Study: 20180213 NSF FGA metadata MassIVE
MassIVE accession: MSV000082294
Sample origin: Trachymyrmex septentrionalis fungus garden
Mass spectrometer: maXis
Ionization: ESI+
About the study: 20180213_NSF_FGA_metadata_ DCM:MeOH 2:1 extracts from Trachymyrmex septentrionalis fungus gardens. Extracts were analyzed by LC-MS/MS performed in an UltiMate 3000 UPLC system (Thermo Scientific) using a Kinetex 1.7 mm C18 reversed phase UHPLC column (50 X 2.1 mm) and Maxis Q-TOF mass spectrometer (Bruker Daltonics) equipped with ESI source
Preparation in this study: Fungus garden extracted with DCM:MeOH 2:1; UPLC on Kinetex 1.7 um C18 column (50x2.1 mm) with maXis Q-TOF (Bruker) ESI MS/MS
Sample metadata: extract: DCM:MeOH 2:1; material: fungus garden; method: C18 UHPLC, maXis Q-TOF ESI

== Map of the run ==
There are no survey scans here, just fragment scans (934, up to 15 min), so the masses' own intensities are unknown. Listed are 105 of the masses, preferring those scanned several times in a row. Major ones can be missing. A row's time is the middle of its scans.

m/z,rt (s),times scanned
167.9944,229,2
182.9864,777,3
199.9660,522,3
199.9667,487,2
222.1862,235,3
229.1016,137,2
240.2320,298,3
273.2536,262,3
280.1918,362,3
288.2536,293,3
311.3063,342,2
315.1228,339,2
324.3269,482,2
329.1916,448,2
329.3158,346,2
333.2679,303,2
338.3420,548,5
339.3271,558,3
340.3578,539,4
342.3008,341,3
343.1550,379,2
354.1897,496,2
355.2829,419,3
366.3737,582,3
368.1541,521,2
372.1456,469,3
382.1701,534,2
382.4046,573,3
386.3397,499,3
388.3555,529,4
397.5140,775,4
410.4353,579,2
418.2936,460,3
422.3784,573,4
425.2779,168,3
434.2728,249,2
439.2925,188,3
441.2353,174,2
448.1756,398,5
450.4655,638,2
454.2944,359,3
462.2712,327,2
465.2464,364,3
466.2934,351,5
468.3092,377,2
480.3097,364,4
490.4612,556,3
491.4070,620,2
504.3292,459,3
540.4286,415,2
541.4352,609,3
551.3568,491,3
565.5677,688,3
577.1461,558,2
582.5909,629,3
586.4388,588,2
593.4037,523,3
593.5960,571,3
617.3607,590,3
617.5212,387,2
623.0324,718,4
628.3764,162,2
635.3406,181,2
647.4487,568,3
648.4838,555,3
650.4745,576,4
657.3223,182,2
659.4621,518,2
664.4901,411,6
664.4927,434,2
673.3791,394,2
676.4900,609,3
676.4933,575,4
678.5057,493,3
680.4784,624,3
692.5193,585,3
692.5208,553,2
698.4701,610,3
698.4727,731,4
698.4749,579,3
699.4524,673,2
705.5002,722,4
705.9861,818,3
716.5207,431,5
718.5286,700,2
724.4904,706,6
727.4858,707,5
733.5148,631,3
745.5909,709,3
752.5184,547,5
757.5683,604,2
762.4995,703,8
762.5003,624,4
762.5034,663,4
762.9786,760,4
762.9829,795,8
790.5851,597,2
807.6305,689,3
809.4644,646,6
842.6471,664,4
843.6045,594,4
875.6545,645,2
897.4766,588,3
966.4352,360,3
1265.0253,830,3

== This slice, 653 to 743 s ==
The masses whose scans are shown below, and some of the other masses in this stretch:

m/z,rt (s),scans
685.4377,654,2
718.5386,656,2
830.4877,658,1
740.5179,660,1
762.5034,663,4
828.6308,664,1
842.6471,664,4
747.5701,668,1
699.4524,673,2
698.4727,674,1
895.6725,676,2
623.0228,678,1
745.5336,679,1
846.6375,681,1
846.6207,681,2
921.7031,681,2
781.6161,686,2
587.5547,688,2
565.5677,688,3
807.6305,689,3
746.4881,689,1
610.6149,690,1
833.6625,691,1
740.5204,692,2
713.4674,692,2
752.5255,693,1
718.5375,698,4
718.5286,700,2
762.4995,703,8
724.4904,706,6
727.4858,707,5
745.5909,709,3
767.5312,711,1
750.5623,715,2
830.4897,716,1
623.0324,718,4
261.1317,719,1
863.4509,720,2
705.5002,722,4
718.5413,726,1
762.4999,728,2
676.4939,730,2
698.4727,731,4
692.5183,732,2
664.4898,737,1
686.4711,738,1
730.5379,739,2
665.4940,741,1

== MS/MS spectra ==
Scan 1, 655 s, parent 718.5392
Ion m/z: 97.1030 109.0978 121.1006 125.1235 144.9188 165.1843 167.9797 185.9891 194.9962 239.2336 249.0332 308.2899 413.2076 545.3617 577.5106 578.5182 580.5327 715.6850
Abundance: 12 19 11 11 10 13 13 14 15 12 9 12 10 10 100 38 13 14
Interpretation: Composition C39H77NO8P+; not identified further. Likely class: Glycerophospholipids.
Peaks:
  m/z 121.1006 C9H13+
  m/z 545.3617 C29H54O7P+

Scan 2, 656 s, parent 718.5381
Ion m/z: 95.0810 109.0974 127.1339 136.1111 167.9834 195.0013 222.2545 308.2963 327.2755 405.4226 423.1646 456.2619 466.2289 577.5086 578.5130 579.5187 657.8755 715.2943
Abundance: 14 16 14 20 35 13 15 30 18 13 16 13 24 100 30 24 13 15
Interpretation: Probably PE 34:1, C39H76NO8P, as [M+H]+.

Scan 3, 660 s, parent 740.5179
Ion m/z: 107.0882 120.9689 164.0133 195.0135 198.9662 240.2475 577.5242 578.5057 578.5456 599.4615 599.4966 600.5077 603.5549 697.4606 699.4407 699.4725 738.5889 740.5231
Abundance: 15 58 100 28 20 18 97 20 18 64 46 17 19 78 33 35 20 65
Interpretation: A weak lead: PE 34:1, C39H76NO8P, [M+Na]+.
Peaks:
  m/z 120.9689 C2H2O4P+
  m/z 599.4966 C37H68NaO4+
  m/z 740.5231 precursor

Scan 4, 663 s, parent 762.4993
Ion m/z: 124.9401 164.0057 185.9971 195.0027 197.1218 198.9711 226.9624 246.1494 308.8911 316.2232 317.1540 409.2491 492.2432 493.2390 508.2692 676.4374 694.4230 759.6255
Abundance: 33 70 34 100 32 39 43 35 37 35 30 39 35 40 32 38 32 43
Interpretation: Best ion formula, uncertain: C41H74NNaO8P+. Another ion of the same compound would help confirm this.

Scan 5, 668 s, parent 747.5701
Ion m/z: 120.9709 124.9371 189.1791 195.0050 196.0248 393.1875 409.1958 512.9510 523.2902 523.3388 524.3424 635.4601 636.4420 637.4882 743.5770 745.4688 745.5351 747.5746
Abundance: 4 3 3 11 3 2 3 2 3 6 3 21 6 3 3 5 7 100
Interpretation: No annotation.

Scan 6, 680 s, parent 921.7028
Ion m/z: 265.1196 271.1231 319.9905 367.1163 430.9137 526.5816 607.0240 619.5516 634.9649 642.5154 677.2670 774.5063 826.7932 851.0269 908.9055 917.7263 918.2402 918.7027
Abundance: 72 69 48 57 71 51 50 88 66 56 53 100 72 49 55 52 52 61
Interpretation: Best ion formula, uncertain: C53H98N2O8P+.

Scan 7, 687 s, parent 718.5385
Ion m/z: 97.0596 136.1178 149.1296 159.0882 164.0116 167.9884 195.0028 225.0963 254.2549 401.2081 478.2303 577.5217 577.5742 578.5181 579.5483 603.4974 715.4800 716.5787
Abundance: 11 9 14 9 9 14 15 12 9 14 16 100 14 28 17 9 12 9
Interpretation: Level 3: PE 34:1 | C39H76NO8P | [M+H]+.
Peaks:
  m/z 577.5217 C37H69O4+
  m/z 603.4974 C38H67O5+

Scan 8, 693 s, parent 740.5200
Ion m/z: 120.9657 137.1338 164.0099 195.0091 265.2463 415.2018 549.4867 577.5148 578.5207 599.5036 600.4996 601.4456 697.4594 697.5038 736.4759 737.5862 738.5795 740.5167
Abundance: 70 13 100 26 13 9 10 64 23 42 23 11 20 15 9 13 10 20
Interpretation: C39H76NNaO8P+; most likely C39H76NO8P as [M+Na]+. No structure assigned. Likely class: Glycerophospholipids.

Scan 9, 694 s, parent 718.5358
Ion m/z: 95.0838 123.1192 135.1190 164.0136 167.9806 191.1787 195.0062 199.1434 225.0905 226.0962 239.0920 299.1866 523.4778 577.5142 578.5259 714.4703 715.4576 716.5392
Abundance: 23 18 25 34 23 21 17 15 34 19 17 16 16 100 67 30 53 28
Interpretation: Level 3: PE 34:1 | C39H76NO8P | [M+H]+.
Peaks:
  m/z 191.1787 C14H23+
  m/z 225.0905 C15H13O2+
  m/z 239.0920 C12H15O5+
  m/z 299.1866 C16H27O5+
  m/z 577.5142 C37H69O4+
  m/z 578.5259 C33H73NO4P+

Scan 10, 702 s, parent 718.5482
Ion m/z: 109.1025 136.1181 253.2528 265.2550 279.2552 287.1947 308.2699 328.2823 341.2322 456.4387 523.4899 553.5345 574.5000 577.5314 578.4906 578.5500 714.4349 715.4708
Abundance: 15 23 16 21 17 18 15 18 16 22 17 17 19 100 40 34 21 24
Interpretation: Mass differences fit C2H8NO4P to 577.5314.

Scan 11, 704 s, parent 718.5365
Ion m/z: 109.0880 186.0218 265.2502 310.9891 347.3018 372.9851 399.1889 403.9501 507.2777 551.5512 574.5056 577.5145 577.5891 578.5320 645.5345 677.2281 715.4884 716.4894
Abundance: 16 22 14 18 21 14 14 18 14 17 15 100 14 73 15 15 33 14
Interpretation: Lipid: PE 34:1 (C39H76NO8P, [M+H]+).
Peaks:
  m/z 265.2502 C18H33O+
  m/z 577.5145 C37H69O4+

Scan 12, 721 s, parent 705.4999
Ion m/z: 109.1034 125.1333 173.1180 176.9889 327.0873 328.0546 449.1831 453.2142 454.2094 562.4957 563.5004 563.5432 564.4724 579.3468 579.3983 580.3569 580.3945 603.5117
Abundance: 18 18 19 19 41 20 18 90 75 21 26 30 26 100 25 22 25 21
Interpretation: Low-mass fragments fit 125.1333 C9H17+.

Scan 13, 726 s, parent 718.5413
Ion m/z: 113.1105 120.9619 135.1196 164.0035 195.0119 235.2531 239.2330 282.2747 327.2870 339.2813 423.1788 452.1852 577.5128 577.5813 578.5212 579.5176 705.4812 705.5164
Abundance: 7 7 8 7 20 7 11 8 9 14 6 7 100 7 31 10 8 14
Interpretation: Best ion formula, uncertain: C39H77NO8P+. Likely class: Glycerophospholipids.
Peaks:
  m/z 327.2870 C20H39O3+
  m/z 578.5212 C33H73NO4P+

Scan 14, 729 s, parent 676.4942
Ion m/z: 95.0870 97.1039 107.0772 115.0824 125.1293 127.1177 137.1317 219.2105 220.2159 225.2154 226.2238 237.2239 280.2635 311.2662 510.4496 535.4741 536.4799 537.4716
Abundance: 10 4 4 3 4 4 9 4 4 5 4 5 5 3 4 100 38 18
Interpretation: C36H71NO8P+; most likely C36H70NO8P as [M+H]+. No structure assigned. Likely class: Glycerophospholipids.
Peaks:
  m/z 137.1317 C10H17+
  m/z 280.2635 C18H34NO+
  m/z 535.4741 C34H63O4+

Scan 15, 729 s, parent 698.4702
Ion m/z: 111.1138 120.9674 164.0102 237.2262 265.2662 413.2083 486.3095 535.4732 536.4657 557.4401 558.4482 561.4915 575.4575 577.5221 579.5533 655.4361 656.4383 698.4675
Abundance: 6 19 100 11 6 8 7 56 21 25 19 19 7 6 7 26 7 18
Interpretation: Appears at about the same time as scan 14, and together they fit one molecule, C36H70NO8P, as [M+H]+ there and [M+Na]+ here. A weak lead: PE 31:1, C36H70NO8P, [M+Na]+.
Peaks:
  m/z 120.9674 C2H2O4P+
  m/z 413.2083 C19H35NaO6P+
  m/z 535.4732 C34H63O4+
  m/z 575.4575 C34H65NaO3P+
  m/z 698.4675 precursor

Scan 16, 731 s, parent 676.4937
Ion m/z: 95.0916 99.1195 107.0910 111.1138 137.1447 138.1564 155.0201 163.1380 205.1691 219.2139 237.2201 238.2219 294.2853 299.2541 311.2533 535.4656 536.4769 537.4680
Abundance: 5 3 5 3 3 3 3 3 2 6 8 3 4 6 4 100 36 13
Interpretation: Comes out with scan 15, and the two masses fit one molecule, C36H70NO8P, as [M+Na]+ there and [M+H]+ here. [M+H]+ of PE 31:1, C36H70NO8P (rule-based lipid annotation).
Peaks:
  m/z 237.2201 C16H29O+
  m/z 536.4769 C30H67NO4P+

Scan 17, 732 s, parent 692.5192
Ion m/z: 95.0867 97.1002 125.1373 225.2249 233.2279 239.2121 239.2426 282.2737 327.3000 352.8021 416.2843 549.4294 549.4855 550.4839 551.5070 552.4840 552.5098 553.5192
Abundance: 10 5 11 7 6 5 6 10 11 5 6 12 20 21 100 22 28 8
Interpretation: PE 32:0, C37H74NO8P, [M+H]+; phosphatidylethanolamine by its class-specific fragments.
Peaks:
  m/z 97.1002 C7H13+
  m/z 549.4294 C30H62O6P+
  m/z 549.4855 C35H65O4+
  m/z 550.4839 C34H64NO4+
  m/z 553.5192 C35H69O4+

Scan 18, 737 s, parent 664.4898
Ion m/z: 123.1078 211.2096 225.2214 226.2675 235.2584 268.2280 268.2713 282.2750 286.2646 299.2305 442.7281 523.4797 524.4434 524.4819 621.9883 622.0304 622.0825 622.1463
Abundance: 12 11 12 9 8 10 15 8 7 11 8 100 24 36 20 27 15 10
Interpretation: Best ion formula, uncertain: C35H71NO8P+.

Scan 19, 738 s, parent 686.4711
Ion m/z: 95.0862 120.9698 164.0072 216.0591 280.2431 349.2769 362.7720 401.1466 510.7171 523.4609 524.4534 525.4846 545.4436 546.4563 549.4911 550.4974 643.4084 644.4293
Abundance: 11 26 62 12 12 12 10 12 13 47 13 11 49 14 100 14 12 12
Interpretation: Probably PE 30:0, C35H70NO8P, as [M+Na]+.
Peaks:
  m/z 95.0862 C7H11+
  m/z 164.0072 C2H8NNaO4P+
  m/z 525.4846 C33H65O4+
  m/z 644.4293 C32H64NNaO8P+

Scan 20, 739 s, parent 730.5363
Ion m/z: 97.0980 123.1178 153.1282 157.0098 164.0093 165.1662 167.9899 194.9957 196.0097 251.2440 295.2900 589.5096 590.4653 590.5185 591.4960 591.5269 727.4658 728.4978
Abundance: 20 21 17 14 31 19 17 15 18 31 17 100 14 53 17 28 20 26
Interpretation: Best ion formula, uncertain: C40H77NO8P+.
Peaks:
  m/z 123.1178 C9H15+
  m/z 153.1282 C10H17O+
  m/z 164.0093 C4H7NO4P+
  m/z 591.4960 C37H67O5+

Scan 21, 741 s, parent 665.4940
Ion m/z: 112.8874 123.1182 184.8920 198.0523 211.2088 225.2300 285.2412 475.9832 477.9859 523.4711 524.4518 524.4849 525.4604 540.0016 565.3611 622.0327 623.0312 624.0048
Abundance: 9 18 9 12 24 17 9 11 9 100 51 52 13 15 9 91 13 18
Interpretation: Best ion formula, uncertain: C35H71NO8P+. What was isolated is the M+1 isotope of that ion.

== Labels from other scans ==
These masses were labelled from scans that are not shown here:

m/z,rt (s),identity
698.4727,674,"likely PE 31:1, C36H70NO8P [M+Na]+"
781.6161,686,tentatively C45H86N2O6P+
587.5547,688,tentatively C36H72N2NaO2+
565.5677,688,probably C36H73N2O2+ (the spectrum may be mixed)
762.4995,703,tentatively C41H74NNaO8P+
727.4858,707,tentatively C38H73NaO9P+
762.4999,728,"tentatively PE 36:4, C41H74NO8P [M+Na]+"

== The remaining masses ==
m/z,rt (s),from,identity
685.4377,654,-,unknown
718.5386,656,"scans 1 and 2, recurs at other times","likely PE 34:1, C39H76NO8P [M+H]+ (perhaps background, or a peak's tail)"
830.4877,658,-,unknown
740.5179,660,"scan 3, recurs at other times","tentatively PE 34:1, C39H76NO8P [M+Na]+ (perhaps background, or a peak's tail)"
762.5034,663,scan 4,tentatively C41H74NNaO8P+
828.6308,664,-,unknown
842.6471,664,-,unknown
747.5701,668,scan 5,unknown
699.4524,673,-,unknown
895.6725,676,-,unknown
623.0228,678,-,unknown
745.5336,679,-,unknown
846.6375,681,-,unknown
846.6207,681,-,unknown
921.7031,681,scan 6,tentatively C53H98N2O8P+
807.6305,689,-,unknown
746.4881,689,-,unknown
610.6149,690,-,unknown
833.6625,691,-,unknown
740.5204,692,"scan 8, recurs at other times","probably C39H76NO8P [M+Na]+ (perhaps background, or a peak's tail)"
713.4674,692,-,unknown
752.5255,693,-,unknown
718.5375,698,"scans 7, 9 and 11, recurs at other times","PE 34:1, C39H76NO8P [M+H]+ (perhaps background, or a peak's tail)"
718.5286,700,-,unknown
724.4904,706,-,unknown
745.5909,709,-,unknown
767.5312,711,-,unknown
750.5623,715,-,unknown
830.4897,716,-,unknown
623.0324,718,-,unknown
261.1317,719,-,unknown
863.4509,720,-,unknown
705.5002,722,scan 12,unknown
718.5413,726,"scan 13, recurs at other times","tentatively C39H77NO8P+ (perhaps background, or a peak's tail)"
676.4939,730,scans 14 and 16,"PE 31:1, C36H70NO8P [M+H]+"
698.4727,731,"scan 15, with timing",probably [M+Na]+ of the molecule that gives 676.4939 (PE 31:1)
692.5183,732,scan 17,"PE 32:0, C37H74NO8P [M+H]+"
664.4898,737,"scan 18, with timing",probably [M+H]+ of the molecule that gives 686.4711 (likely PE 30:0)
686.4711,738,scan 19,"likely PE 30:0, C35H70NO8P [M+Na]+"
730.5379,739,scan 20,tentatively C40H77NO8P+
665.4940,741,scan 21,perhaps an isotope peak of C35H71NO8P+

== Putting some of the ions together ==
- At 730 s, 2 masses probably come from one molecule, PE 31:1 (C36H70NO8P): 676.4939 [M+H]+ and 698.4727 [M+Na]+.
- At 738 s, 2 masses probably come from one molecule, likely PE 30:0 (C35H70NO8P): 686.4711 [M+Na]+ and 664.4898 [M+H]+.